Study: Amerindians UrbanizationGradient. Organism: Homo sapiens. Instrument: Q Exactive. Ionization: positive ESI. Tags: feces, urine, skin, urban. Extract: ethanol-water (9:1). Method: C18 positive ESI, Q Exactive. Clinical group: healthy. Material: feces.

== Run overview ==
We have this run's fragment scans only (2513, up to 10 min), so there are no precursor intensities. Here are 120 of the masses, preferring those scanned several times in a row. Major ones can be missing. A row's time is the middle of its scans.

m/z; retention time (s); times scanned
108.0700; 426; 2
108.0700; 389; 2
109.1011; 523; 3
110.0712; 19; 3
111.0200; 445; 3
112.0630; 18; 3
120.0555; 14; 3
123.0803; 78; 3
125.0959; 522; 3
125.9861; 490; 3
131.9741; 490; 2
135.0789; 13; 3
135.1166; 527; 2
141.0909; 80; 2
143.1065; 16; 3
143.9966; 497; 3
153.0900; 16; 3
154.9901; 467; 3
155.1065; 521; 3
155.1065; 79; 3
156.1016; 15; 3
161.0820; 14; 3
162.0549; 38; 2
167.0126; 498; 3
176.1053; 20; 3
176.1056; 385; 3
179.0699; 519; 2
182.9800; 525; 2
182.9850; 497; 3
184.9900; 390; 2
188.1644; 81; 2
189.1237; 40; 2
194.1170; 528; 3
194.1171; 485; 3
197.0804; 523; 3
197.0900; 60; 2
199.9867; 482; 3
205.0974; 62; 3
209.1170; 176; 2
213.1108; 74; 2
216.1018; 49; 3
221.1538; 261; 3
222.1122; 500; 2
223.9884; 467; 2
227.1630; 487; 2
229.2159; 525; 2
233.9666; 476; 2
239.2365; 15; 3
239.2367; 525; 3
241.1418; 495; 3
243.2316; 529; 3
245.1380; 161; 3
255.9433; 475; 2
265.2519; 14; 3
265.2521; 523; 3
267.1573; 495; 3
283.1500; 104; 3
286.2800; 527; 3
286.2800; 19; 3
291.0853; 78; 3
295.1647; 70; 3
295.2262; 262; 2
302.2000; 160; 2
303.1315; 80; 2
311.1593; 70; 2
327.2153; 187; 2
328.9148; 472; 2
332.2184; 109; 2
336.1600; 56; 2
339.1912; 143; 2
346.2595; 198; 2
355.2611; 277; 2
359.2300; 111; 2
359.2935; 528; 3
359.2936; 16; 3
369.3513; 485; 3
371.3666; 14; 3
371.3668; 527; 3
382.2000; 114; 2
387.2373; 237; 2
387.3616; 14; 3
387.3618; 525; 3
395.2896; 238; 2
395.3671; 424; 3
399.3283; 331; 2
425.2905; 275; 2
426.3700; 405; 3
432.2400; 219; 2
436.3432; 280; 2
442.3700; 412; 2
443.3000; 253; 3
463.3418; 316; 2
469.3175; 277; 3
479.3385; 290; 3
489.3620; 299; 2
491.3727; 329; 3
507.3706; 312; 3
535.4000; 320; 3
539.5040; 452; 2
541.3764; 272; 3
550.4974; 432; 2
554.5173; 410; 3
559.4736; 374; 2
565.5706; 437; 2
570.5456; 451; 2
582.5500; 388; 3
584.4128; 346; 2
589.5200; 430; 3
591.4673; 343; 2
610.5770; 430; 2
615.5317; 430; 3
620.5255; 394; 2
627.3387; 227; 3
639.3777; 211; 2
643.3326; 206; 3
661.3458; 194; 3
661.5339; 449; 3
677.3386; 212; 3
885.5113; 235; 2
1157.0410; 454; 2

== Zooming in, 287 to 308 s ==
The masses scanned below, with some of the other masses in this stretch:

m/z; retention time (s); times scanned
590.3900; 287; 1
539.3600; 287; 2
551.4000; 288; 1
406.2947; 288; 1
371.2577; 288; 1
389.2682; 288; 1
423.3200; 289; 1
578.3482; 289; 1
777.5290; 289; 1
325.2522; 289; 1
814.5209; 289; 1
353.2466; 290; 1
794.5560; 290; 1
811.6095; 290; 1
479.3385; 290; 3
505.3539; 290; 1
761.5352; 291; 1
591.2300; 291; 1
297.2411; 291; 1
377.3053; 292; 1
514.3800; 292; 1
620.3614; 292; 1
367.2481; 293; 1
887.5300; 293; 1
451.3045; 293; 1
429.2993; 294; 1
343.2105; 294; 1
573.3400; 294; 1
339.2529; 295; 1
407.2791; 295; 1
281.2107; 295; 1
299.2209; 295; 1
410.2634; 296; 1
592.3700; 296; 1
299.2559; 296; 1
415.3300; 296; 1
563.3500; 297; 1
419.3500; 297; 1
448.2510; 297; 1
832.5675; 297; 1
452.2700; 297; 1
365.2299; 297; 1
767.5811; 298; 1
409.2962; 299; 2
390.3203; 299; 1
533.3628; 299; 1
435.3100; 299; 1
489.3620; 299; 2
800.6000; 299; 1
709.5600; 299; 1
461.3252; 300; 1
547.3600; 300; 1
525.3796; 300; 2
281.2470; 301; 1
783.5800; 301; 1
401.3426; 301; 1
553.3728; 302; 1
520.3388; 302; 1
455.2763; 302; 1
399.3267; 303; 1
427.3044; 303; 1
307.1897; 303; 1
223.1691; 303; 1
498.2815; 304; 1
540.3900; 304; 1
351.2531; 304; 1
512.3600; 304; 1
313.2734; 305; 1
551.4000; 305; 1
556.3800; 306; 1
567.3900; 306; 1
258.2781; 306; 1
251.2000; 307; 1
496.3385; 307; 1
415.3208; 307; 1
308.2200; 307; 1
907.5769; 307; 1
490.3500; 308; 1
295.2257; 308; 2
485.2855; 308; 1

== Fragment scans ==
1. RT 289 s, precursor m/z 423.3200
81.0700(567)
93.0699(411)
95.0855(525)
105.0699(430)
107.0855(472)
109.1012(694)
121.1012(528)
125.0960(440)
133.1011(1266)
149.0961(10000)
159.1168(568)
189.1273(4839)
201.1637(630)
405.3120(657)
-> Tentative composition C24H43N2O4+. A better scan would help confirm this.
Peak formulas, by exact mass:
  405.3120 = C24H41N2O3+ loss of H2O
  201.1637 = C15H21+
  189.1273 = C13H17O+
  159.1168 = C12H15+
  149.0961 = C10H13O+
  125.0960 = C8H13O+
  109.1012 = C8H13+
  107.0855 = C8H11+
  105.0699 = C8H9+
  95.0855 = C7H11+
  93.0699 = C7H9+
  81.0700 = C6H9+

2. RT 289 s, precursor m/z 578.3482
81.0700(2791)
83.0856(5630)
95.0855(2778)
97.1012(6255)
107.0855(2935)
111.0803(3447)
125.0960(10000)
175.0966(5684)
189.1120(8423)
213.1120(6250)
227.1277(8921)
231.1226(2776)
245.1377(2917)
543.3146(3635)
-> Tentative composition C28H52NO11+.
Peak formulas, by exact mass:
  543.3146 = C28H47O10+ loss of H2O + NH3
  245.1377 = C12H21O5+
  231.1226 = C11H19O5+
  227.1277 = C12H19O4+
  213.1120 = C11H17O4+
  189.1120 = C9H17O4+
  175.0966 = C8H15O4+
  125.0960 = C8H13O+
  111.0803 = C7H11O+
  107.0855 = C8H11+
  97.1012 = C7H13+
  95.0855 = C7H11+
  83.0856 = C6H11+
  81.0700 = C6H9+

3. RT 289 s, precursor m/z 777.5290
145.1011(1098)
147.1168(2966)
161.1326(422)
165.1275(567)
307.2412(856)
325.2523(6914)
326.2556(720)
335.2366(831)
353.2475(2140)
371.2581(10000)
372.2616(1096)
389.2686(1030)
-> Tentative composition C48H73O8+.
Peak formulas, by exact mass:
  389.2686 = C24H37O4+
  371.2581 = C24H35O3+
  353.2475 = C24H33O2+
  335.2366 = C24H31O+
  325.2523 = C23H33O+
  307.2412 = C23H31+
  165.1275 = C11H17O+
  161.1326 = C12H17+
  147.1168 = C11H15+
  145.1011 = C11H13+

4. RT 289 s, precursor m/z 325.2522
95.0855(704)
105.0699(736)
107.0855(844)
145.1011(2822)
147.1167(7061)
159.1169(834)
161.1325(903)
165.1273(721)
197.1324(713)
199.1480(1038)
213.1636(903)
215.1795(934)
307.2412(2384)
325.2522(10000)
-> The ion is C23H33O+.
Peak formulas, by exact mass:
  325.2522 = C23H33O+ (precursor)
  307.2412 = C23H31+ loss of H2O
  215.1795 = C16H23+
  213.1636 = C16H21+
  199.1480 = C15H19+
  197.1324 = C15H17+
  165.1273 = C11H17O+
  161.1325 = C12H17+
  159.1169 = C12H15+
  147.1167 = C11H15+
  145.1011 = C11H13+
  107.0855 = C8H11+
  105.0699 = C8H9+
  95.0855 = C7H11+

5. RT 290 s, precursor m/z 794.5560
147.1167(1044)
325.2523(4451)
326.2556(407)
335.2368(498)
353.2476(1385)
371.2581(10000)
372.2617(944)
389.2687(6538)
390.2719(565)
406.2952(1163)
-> Likely formula C24H36O4 ([2M+NH4]+, ion C48H76NO8+). Another ion of the same compound would help confirm this.
Peak formulas, by exact mass:
  406.2952 = C24H40NO4+
  389.2687 = C24H37O4+
  371.2581 = C24H35O3+
  353.2476 = C24H33O2+
  335.2368 = C24H31O+
  325.2523 = C23H33O+
  147.1167 = C11H15+

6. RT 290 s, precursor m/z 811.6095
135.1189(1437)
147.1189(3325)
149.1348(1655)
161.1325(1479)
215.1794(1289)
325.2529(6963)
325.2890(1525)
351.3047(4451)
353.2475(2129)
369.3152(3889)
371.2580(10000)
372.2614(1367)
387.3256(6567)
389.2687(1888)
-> Fragments with one fitting formula: 161.1325 C12H17+. No confident formula. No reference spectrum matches.

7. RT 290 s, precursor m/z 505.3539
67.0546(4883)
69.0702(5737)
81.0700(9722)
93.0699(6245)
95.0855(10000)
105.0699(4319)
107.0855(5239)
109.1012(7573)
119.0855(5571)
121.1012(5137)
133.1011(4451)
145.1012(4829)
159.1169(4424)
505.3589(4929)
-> The ion is C30H49O6+.
Peak formulas, by exact mass:
  159.1169 = C12H15+
  145.1012 = C11H13+
  119.0855 = C9H11+
  109.1012 = C8H13+
  107.0855 = C8H11+
  105.0699 = C8H9+
  95.0855 = C7H11+
  93.0699 = C7H9+
  81.0700 = C6H9+
  69.0702 = C5H9+
  67.0546 = C5H7+

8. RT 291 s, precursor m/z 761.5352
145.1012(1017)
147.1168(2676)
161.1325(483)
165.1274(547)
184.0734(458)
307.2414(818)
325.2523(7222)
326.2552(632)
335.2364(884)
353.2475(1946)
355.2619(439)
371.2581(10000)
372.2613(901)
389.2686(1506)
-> Fragments with one fitting formula: 147.1168 C11H15+, 145.1012 C11H13+. No confident formula. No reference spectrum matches.

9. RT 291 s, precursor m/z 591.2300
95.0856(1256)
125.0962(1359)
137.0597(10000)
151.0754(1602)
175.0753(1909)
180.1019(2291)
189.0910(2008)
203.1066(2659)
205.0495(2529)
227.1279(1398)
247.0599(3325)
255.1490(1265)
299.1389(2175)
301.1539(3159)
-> Fragments with one fitting formula: 95.0856 C7H11+. No confident formula. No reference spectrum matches.

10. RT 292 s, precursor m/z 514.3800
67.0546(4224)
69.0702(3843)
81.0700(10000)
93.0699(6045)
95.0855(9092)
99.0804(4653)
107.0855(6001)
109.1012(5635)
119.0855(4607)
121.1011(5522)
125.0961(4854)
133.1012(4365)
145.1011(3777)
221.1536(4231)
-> Fragments with one fitting formula: 145.1011 C11H13+, 119.0855 C9H11+, 109.1012 C8H13+, 107.0855 C8H11+, 95.0855 C7H11+, 93.0699 C7H9+, 81.0700 C6H9+, 69.0702 C5H9+, 67.0546 C5H7+. No confident formula. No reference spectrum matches.

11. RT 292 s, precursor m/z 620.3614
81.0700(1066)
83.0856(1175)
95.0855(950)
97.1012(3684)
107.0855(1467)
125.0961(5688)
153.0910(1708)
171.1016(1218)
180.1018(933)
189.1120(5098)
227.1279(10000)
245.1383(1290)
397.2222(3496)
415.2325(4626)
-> Tentative composition C30H54NO12+.
Peak formulas, by exact mass:
  415.2325 = C21H35O8+
  397.2222 = C21H33O7+
  245.1383 = C12H21O5+
  227.1279 = C12H19O4+
  189.1120 = C9H17O4+
  180.1018 = C10H14NO2+
  171.1016 = C9H15O3+
  153.0910 = C9H13O2+
  125.0961 = C8H13O+
  107.0855 = C8H11+
  97.1012 = C7H13+
  95.0855 = C7H11+
  83.0856 = C6H11+
  81.0700 = C6H9+

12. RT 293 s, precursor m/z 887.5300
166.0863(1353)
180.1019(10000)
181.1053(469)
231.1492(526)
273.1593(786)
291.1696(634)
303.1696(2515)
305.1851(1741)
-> Tentative composition C44H80NaO16+. Another ion of the same compound would help confirm this. Some main peaks are unassigned, so the spectrum may be mixed.

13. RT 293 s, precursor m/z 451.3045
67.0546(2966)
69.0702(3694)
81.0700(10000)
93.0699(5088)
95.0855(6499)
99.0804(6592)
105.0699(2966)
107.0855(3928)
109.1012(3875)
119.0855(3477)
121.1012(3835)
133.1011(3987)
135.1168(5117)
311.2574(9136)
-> The ion is C26H43O6+.
Peak formulas, by exact mass:
  311.2574 = C19H35O3+
  119.0855 = C9H11+
  109.1012 = C8H13+
  107.0855 = C8H11+
  105.0699 = C8H9+
  99.0804 = C6H11O+
  95.0855 = C7H11+
  93.0699 = C7H9+
  81.0700 = C6H9+
  69.0702 = C5H9+
  67.0546 = C5H7+

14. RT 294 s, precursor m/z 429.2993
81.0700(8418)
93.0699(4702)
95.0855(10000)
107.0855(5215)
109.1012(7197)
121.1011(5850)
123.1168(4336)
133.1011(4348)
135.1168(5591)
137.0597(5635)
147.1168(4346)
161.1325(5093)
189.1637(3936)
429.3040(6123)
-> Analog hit: Obeticholic acid | CCC1C(O)C2C3CCC(C(C)CCC(=O)O)C3(C)CCC2C2(C)CCC(O)CC12 | [M+H-2H2O]+ | delta +43.9898 | +CO2. Ion formula C27H41O4+. Reads as a carboxyl group added. Treat the relationship as a lead only.
Peak formulas, by exact mass:
  429.3040 = C27H41O4+ (precursor)
  189.1637 = C14H21+
  161.1325 = C12H17+
  147.1168 = C11H15+
  137.0597 = C8H9O2+
  123.1168 = C9H15+
  109.1012 = C8H13+
  107.0855 = C8H11+
  95.0855 = C7H11+
  93.0699 = C7H9+
  81.0700 = C6H9+

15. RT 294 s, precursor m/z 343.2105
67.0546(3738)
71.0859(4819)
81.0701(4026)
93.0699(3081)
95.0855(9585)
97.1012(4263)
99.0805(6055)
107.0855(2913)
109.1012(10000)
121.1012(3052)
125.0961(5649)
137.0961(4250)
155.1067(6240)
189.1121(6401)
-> Likely formula C18H30O6 ([M+H]+, ion C18H31O6+).
Peak formulas, by exact mass:
  189.1121 = C9H17O4+
  155.1067 = C9H15O2+
  137.0961 = C9H13O+
  125.0961 = C8H13O+
  109.1012 = C8H13+
  107.0855 = C8H11+
  99.0805 = C6H11O+
  97.1012 = C7H13+
  95.0855 = C7H11+
  93.0699 = C7H9+
  81.0701 = C6H9+
  71.0859 = C5H11+
  67.0546 = C5H7+

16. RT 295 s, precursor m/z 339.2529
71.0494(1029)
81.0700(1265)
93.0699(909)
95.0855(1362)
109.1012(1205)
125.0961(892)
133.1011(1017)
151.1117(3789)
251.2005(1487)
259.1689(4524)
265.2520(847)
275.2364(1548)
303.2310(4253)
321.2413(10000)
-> Likely formula C20H34O4 ([M+H]+, ion C20H35O4+).
Peak formulas, by exact mass:
  321.2413 = C20H33O3+ loss of H2O
  303.2310 = C20H31O2+ loss of 2 H2O
  275.2364 = C19H31O+ loss of CH2O2 + H2O
  265.2520 = C18H33O+ loss of C2H2O3
  259.1689 = C17H23O2+
  251.2005 = C16H27O2+ loss of C4H8O2
  151.1117 = C10H15O+
  125.0961 = C8H13O+
  109.1012 = C8H13+
  95.0855 = C7H11+
  93.0699 = C7H9+
  81.0700 = C6H9+
  71.0494 = C4H7O+

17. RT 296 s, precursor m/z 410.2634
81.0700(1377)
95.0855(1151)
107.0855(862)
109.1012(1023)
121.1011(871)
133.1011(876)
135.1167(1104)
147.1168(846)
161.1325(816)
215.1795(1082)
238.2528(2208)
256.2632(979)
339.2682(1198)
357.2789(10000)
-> Tentative composition C19H41NO6P+. A better scan would help confirm this. Some main peaks are unassigned, so the spectrum may be mixed.

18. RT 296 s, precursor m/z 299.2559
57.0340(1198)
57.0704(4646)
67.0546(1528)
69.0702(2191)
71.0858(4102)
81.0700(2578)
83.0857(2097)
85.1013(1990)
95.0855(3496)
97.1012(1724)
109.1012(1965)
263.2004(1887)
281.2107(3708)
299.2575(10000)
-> Likely the lipid MG 15:0 (C18H36O4, [M+H-H2O]+).
Peak formulas, by exact mass:
  299.2575 = C18H35O3+ (precursor)
  109.1012 = C8H13+
  97.1012 = C7H13+
  95.0855 = C7H11+
  85.1013 = C6H13+
  83.0857 = C6H11+
  81.0700 = C6H9+
  71.0858 = C5H11+
  69.0702 = C5H9+
  67.0546 = C5H7+
  57.0704 = C4H9+
  57.0340 = C3H5O+

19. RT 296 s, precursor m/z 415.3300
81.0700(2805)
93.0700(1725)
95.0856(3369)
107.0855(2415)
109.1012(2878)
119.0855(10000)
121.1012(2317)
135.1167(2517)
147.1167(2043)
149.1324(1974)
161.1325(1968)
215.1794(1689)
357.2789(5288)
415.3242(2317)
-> Formula C26H42N2O2 ([M+H]+), rings plus double bonds: 7. No structure assigned.
Peak formulas, by exact mass:
  357.2789 = C24H37O2+ loss of C2H6N2
  215.1794 = C16H23+
  161.1325 = C12H17+
  149.1324 = C11H17+
  147.1167 = C11H15+
  119.0855 = C9H11+
  109.1012 = C8H13+
  107.0855 = C8H11+
  95.0856 = C7H11+
  93.0700 = C7H9+
  81.0700 = C6H9+

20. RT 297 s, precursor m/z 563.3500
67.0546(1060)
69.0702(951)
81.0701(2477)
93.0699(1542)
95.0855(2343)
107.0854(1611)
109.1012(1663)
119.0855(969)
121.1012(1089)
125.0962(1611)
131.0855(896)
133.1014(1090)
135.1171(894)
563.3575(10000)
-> Fragments with one fitting formula: 131.0855 C10H11+, 119.0855 C9H11+, 109.1012 C8H13+, 107.0854 C8H11+, 95.0855 C7H11+, 93.0699 C7H9+, 81.0701 C6H9+, 69.0702 C5H9+, 67.0546 C5H7+. Tentative formulas, best first: C32H52O6P+ 0.24. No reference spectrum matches.

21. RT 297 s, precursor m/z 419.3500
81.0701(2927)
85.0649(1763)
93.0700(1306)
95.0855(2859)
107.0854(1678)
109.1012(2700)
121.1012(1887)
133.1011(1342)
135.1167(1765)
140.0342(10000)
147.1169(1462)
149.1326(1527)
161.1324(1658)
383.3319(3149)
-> The ion is C27H47O3+. Likely class: Steroids and steroid derivatives.
Peak formulas, by exact mass:
  383.3319 = C27H43O+ loss of 2 H2O
  161.1324 = C12H17+
  149.1326 = C11H17+
  147.1169 = C11H15+
  109.1012 = C8H13+
  107.0854 = C8H11+
  95.0855 = C7H11+
  93.0700 = C7H9+
  85.0649 = C5H9O+
  81.0701 = C6H9+

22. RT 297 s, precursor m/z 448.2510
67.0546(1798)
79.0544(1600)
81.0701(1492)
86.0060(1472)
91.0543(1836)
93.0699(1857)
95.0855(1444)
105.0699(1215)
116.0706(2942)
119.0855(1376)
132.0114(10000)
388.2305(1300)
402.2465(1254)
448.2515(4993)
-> Losses from the precursor: CH2O2 to 402.2465, C2H4O2 to 388.2305. Tentative formulas, best first: C25H38NO4S+ 0.64. The first would be C25H37NO4S as [M+H]+. Assuming C25H38NO4S+: fragment formulas: 402.2465 C24H36NO2S+, 388.2305 C23H34NO2S+, 132.0114 C4H6NO2S+, 119.0855 C9H11+, 116.0706 C5H10NO2+, 105.0699 C8H9+, 95.0855 C7H11+, 93.0699 C7H9+, 91.0543 C7H7+, 86.0060 C3H4NS+, 81.0701 C6H9+, 79.0544 C6H7+, 67.0546 C5H7+. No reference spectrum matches.

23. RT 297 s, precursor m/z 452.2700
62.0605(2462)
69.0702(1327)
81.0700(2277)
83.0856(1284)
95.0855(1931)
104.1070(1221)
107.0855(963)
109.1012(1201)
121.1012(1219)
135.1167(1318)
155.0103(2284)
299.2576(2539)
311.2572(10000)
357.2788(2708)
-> Fragments with one fitting formula: 109.1012 C8H13+, 107.0855 C8H11+, 104.1070 C5H14NO+, 95.0855 C7H11+, 83.0856 C6H11+, 81.0700 C6H9+, 69.0702 C5H9+, 62.0605 C2H8NO+. No confident formula. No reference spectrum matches.

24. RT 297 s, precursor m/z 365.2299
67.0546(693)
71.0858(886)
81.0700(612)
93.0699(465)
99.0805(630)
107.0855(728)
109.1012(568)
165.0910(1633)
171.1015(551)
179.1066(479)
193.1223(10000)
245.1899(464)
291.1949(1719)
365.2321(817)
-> Likely formula C21H32O5 ([M+H]+, ion C21H33O5+). A better scan would help confirm this.
Peak formulas, by exact mass:
  365.2321 = C21H33O5+ (precursor)
  291.1949 = C18H27O3+ loss of C3H6O2
  245.1899 = C17H25O+
  193.1223 = C12H17O2+
  179.1066 = C11H15O2+
  171.1015 = C9H15O3+
  165.0910 = C10H13O2+
  109.1012 = C8H13+
  107.0855 = C8H11+
  99.0805 = C6H11O+
  93.0699 = C7H9+
  81.0700 = C6H9+
  71.0858 = C5H11+
  67.0546 = C5H7+
Candidates for C21H32O5 [M+H]+, with the chance of each:
  CC(C)=CCC(O)C1(O)C(O)=C(C(=O)CC(C)C)C(=O)C1CC=C(C)C, p=0.17
  CCC(C)C(=O)C1=C(O)C(O)(C(O)CC=C(C)C)C(CC=C(C)C)C1=O, p=0.09
  CC(C)=CCC1=C(O)C(O)(CCC(C)C)C(=O)C(C(=O)CC(C)C)=C1O, p=0.03
  something else, p=0.71

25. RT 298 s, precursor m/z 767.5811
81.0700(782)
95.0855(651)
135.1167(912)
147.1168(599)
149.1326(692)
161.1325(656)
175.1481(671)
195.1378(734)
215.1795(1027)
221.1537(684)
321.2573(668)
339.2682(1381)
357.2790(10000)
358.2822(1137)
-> [M+H]+ of C48H78O7; a weak lead is CC(CCC(=O)OC1CCC2(C)C(CCC3C2CC(O)C2(C)C(C(C)CCC(=O)O)CCC32)C1)C1CCC2C3CCC4CC(O)CCC4(C)C3CC(O)C12C or something close to it.
Peak formulas, by exact mass:
  357.2790 = C24H37O2+
  339.2682 = C24H35O+
  321.2573 = C24H33+
  221.1537 = C14H21O2+
  215.1795 = C16H23+
  195.1378 = C12H19O2+
  175.1481 = C13H19+
  161.1325 = C12H17+
  149.1326 = C11H17+
  147.1168 = C11H15+
  95.0855 = C7H11+
  81.0700 = C6H9+

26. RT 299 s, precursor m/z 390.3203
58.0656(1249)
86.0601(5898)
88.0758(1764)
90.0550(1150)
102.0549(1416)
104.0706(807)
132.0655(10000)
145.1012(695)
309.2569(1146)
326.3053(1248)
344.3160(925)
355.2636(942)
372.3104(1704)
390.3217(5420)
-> Likely formula C21H43NO5 ([M+H]+, ion C21H44NO5+).
Peak formulas, by exact mass:
  390.3217 = C21H44NO5+ (precursor)
  372.3104 = C21H42NO4+ loss of H2O
  344.3160 = C20H42NO3+ loss of CH2O2
  326.3053 = C20H40NO2+ loss of CH2O2 + H2O
  145.1012 = C11H13+
  132.0655 = C5H10NO3+
  104.0706 = C4H10NO2+
  102.0549 = C4H8NO2+
  90.0550 = C3H8NO2+
  88.0758 = C4H10NO+
  86.0601 = C4H8NO+
  58.0656 = C3H8N+
Candidates for C21H43NO5 [M+H]+, with the chance of each:
  CCCCCCCCCCCCCCC(O)C(O)C(CO)NC(C)C(=O)O (in silico), p=0.18
  something else, p=0.82

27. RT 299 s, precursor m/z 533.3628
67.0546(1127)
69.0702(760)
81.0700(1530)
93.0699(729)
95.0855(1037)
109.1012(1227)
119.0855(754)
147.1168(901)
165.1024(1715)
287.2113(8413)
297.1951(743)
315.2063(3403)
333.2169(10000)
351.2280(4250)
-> Tentative composition C30H49N2O6+.
Peak formulas, by exact mass:
  351.2280 = C19H31N2O4+
  333.2169 = C19H29N2O3+
  315.2063 = C19H27N2O2+
  297.1951 = C19H25N2O+
  287.2113 = C18H27N2O+
  165.1024 = C9H13N2O+
  147.1168 = C11H15+
  119.0855 = C9H11+
  109.1012 = C8H13+
  95.0855 = C7H11+
  93.0699 = C7H9+
  81.0700 = C6H9+
  69.0702 = C5H9+
  67.0546 = C5H7+

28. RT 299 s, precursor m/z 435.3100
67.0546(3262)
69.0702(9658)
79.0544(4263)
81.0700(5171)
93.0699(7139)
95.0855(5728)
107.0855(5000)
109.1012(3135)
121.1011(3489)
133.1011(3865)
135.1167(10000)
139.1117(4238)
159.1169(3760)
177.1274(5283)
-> The ion is C26H43O5+.
Peak formulas, by exact mass:
  177.1274 = C12H17O+
  159.1169 = C12H15+
  139.1117 = C9H15O+
  109.1012 = C8H13+
  107.0855 = C8H11+
  95.0855 = C7H11+
  93.0699 = C7H9+
  81.0700 = C6H9+
  79.0544 = C6H7+
  69.0702 = C5H9+
  67.0546 = C5H7+

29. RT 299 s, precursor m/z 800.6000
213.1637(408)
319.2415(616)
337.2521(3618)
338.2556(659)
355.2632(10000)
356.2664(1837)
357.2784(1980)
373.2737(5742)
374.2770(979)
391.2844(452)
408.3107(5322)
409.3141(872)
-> Tentative composition C48H82NO8+. Another ion of the same compound would help confirm this.
Peak formulas, by exact mass:
  408.3107 = C24H42NO4+
  391.2844 = C24H39O4+
  373.2737 = C24H37O3+
  357.2784 = C24H37O2+
  355.2632 = C24H35O2+
  337.2521 = C24H33O+
  319.2415 = C24H31+
  213.1637 = C16H21+

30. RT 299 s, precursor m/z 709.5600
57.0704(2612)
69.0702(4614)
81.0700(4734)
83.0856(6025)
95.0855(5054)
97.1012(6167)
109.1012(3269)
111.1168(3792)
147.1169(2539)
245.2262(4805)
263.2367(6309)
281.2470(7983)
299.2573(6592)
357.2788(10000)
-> Tentative composition C42H77O8+.
Peak formulas, by exact mass:
  357.2788 = C24H37O2+
  299.2573 = C18H35O3+
  281.2470 = C18H33O2+
  263.2367 = C18H31O+
  245.2262 = C18H29+
  147.1169 = C11H15+
  111.1168 = C8H15+
  109.1012 = C8H13+
  97.1012 = C7H13+
  95.0855 = C7H11+
  83.0856 = C6H11+
  81.0700 = C6H9+
  69.0702 = C5H9+
  57.0704 = C4H9+

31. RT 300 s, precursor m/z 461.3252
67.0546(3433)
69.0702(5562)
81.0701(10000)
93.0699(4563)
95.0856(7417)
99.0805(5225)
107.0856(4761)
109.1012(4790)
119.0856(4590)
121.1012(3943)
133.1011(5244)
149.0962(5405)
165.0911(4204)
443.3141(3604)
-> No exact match. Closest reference: alisol A 24-acetate, CC(=O)OC(C(O)CC(C)C1=C2CC(O)C3C4(C)CCC(=O)C(C)(C)C4CCC3(C)C2(C)CC1)C(C)(C)O ([M+H-H2O]+ 515.3731), shifted by -54.0470 (-C4H6). Ion formula C28H45O5+. The link is tentative.
Peak formulas, by exact mass:
  149.0962 = C10H13O+
  119.0856 = C9H11+
  109.1012 = C8H13+
  107.0856 = C8H11+
  95.0856 = C7H11+
  93.0699 = C7H9+
  81.0701 = C6H9+
  69.0702 = C5H9+
  67.0546 = C5H7+

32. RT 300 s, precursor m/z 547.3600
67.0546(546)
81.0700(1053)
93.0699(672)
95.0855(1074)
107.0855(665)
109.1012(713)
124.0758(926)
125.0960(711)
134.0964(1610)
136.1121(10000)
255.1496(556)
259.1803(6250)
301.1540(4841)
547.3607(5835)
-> Tentative composition C30H52NaO7+. Another ion of the same compound would help confirm this. Some main peaks are unassigned, so the spectrum may be mixed.

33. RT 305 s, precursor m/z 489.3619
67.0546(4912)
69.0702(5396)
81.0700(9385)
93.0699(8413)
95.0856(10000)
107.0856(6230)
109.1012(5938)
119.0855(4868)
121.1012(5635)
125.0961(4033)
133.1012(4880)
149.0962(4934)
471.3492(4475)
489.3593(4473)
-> The ion is C30H49O5+.
Peak formulas, by exact mass:
  489.3593 = C30H49O5+ (precursor)
  471.3492 = C30H47O4+ loss of H2O
  149.0962 = C10H13O+
  125.0961 = C8H13O+
  119.0855 = C9H11+
  109.1012 = C8H13+
  107.0856 = C8H11+
  95.0856 = C7H11+
  93.0699 = C7H9+
  81.0700 = C6H9+
  69.0702 = C5H9+
  67.0546 = C5H7+

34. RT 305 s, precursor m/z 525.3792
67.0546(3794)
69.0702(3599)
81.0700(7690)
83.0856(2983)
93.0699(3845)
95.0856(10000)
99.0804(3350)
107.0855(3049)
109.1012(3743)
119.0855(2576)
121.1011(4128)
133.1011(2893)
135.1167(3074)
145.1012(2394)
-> Tentative composition C30H53O7+.
Peak formulas, by exact mass:
  145.1012 = C11H13+
  119.0855 = C9H11+
  109.1012 = C8H13+
  107.0855 = C8H11+
  99.0804 = C6H11O+
  95.0856 = C7H11+
  93.0699 = C7H9+
  83.0856 = C6H11+
  81.0700 = C6H9+
  69.0702 = C5H9+
  67.0546 = C5H7+
Candidates for C30H52O7 [M+H]+, with the chance of each:
  Cubensic acid, CCC(C)CC(C=C(C)C(O)C(C)C=CC(O)C(C)C=CC(O)C(C)C=C(C)C(O)C(C)C(=O)O)CO, p=0.10
  something else, p=0.90

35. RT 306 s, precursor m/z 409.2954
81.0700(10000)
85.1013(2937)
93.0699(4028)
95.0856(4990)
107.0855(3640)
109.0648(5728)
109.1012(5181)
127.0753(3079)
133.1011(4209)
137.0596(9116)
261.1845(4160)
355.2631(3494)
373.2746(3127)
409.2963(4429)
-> Likely formula C24H40O5 ([M+H]+, ion C24H41O5+).
Peak formulas, by exact mass:
  409.2963 = C24H41O5+ (precursor)
  373.2746 = C24H37O3+ loss of 2 H2O
  355.2631 = C24H35O2+ loss of 3 H2O
  261.1845 = C17H25O2+
  137.0596 = C8H9O2+
  127.0753 = C7H11O2+
  109.1012 = C8H13+
  109.0648 = C7H9O+
  107.0855 = C8H11+
  95.0856 = C7H11+
  93.0699 = C7H9+
  85.1013 = C6H13+
  81.0700 = C6H9+

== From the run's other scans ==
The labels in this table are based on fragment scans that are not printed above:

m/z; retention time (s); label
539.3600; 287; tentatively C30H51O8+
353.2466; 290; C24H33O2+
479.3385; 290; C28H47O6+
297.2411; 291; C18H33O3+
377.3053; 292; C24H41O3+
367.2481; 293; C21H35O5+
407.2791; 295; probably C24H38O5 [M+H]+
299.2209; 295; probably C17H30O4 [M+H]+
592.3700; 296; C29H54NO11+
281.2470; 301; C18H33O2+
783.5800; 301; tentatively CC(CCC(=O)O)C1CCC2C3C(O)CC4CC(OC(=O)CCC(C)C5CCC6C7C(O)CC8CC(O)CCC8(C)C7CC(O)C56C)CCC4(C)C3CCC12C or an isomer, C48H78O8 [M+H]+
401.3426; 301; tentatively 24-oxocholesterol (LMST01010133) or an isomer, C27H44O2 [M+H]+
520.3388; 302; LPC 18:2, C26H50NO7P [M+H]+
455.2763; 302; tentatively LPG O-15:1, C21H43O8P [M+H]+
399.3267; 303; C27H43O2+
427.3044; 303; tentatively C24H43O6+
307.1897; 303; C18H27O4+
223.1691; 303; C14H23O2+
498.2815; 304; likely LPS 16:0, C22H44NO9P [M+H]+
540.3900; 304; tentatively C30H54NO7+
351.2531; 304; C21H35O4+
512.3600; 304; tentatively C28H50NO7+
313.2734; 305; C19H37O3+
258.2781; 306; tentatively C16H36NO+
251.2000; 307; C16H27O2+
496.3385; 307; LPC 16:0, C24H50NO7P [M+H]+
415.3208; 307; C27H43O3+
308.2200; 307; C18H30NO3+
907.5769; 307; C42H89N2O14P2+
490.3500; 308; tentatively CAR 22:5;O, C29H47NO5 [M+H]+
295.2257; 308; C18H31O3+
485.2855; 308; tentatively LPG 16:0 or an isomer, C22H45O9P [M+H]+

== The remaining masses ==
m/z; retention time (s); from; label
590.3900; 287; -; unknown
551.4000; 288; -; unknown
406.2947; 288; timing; probably [M+NH4]+ of the molecule that gives 794.5560 (C24H36O4)
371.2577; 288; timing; probably [M+H-H2O]+ of the molecule that gives 794.5560 (C24H36O4)
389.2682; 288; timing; probably [M+H]+ of the molecule that gives 794.5560 (C24H36O4)
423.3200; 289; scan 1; tentatively C24H43N2O4+
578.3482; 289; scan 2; tentatively C28H52NO11+
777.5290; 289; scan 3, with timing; probably [2M+H]+ of the molecule that gives 794.5560 (C24H36O4)
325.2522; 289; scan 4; C23H33O+
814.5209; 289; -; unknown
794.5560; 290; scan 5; probably C24H36O4 [2M+NH4]+
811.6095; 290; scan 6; unknown
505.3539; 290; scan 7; C30H49O6+
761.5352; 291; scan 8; unknown
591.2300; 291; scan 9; unknown
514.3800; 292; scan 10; unknown
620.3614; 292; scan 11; tentatively C30H54NO12+
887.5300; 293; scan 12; tentatively C44H80NaO16+ (the spectrum may be mixed)
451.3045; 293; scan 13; C26H43O6+
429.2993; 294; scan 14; C27H41O4+
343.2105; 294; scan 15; probably C18H30O6 [M+H]+
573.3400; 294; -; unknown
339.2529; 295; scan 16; probably C20H34O4 [M+H]+
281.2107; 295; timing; probably [M+H-H2O]+ of the molecule that gives 299.2209 (C17H30O4)
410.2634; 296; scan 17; tentatively C19H41NO6P+ (the spectrum may be mixed)
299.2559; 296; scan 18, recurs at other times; likely MG 15:0, C18H36O4 [M+H-H2O]+ (perhaps background, or a peak's tail)
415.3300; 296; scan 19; probably C26H42N2O2 [M+H]+
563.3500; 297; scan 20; unknown
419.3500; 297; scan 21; C27H47O3+
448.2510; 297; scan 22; unknown
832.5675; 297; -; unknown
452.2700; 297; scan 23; unknown
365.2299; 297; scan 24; probably C21H32O5 [M+H]+
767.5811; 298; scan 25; tentatively CC(CCC(=O)OC1CCC2(C)C(CCC3C2CC(O)C2(C)C(C(C)CCC(=O)O)CCC32)C1)C1CCC2C3CCC4CC(O)CCC4(C)C3CC(O)C12C or an isomer, C48H78O7 [M+H]+
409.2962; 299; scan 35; probably C24H40O5 [M+H]+
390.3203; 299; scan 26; probably C21H43NO5 [M+H]+
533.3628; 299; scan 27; tentatively C30H49N2O6+
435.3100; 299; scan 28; C26H43O5+
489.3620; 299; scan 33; C30H49O5+
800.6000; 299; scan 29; tentatively C48H82NO8+
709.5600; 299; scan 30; tentatively C42H77O8+
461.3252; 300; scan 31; C28H45O5+
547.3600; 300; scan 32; tentatively C30H52NaO7+ (the spectrum may be mixed)
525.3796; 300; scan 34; tentatively C30H53O7+
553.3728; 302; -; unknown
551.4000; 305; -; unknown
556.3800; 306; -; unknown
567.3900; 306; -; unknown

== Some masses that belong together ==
- At 290 s, 5 masses probably come from one molecule, C24H36O4: 794.5560 [2M+NH4]+, 389.2682 [M+H]+, 406.2947 [M+NH4]+, 371.2577 [M+H-H2O]+ and 777.5290 [2M+H]+.
- At 295 s, 2 masses probably come from one molecule, C17H30O4: 299.2209 [M+H]+ and 281.2107 [M+H-H2O]+.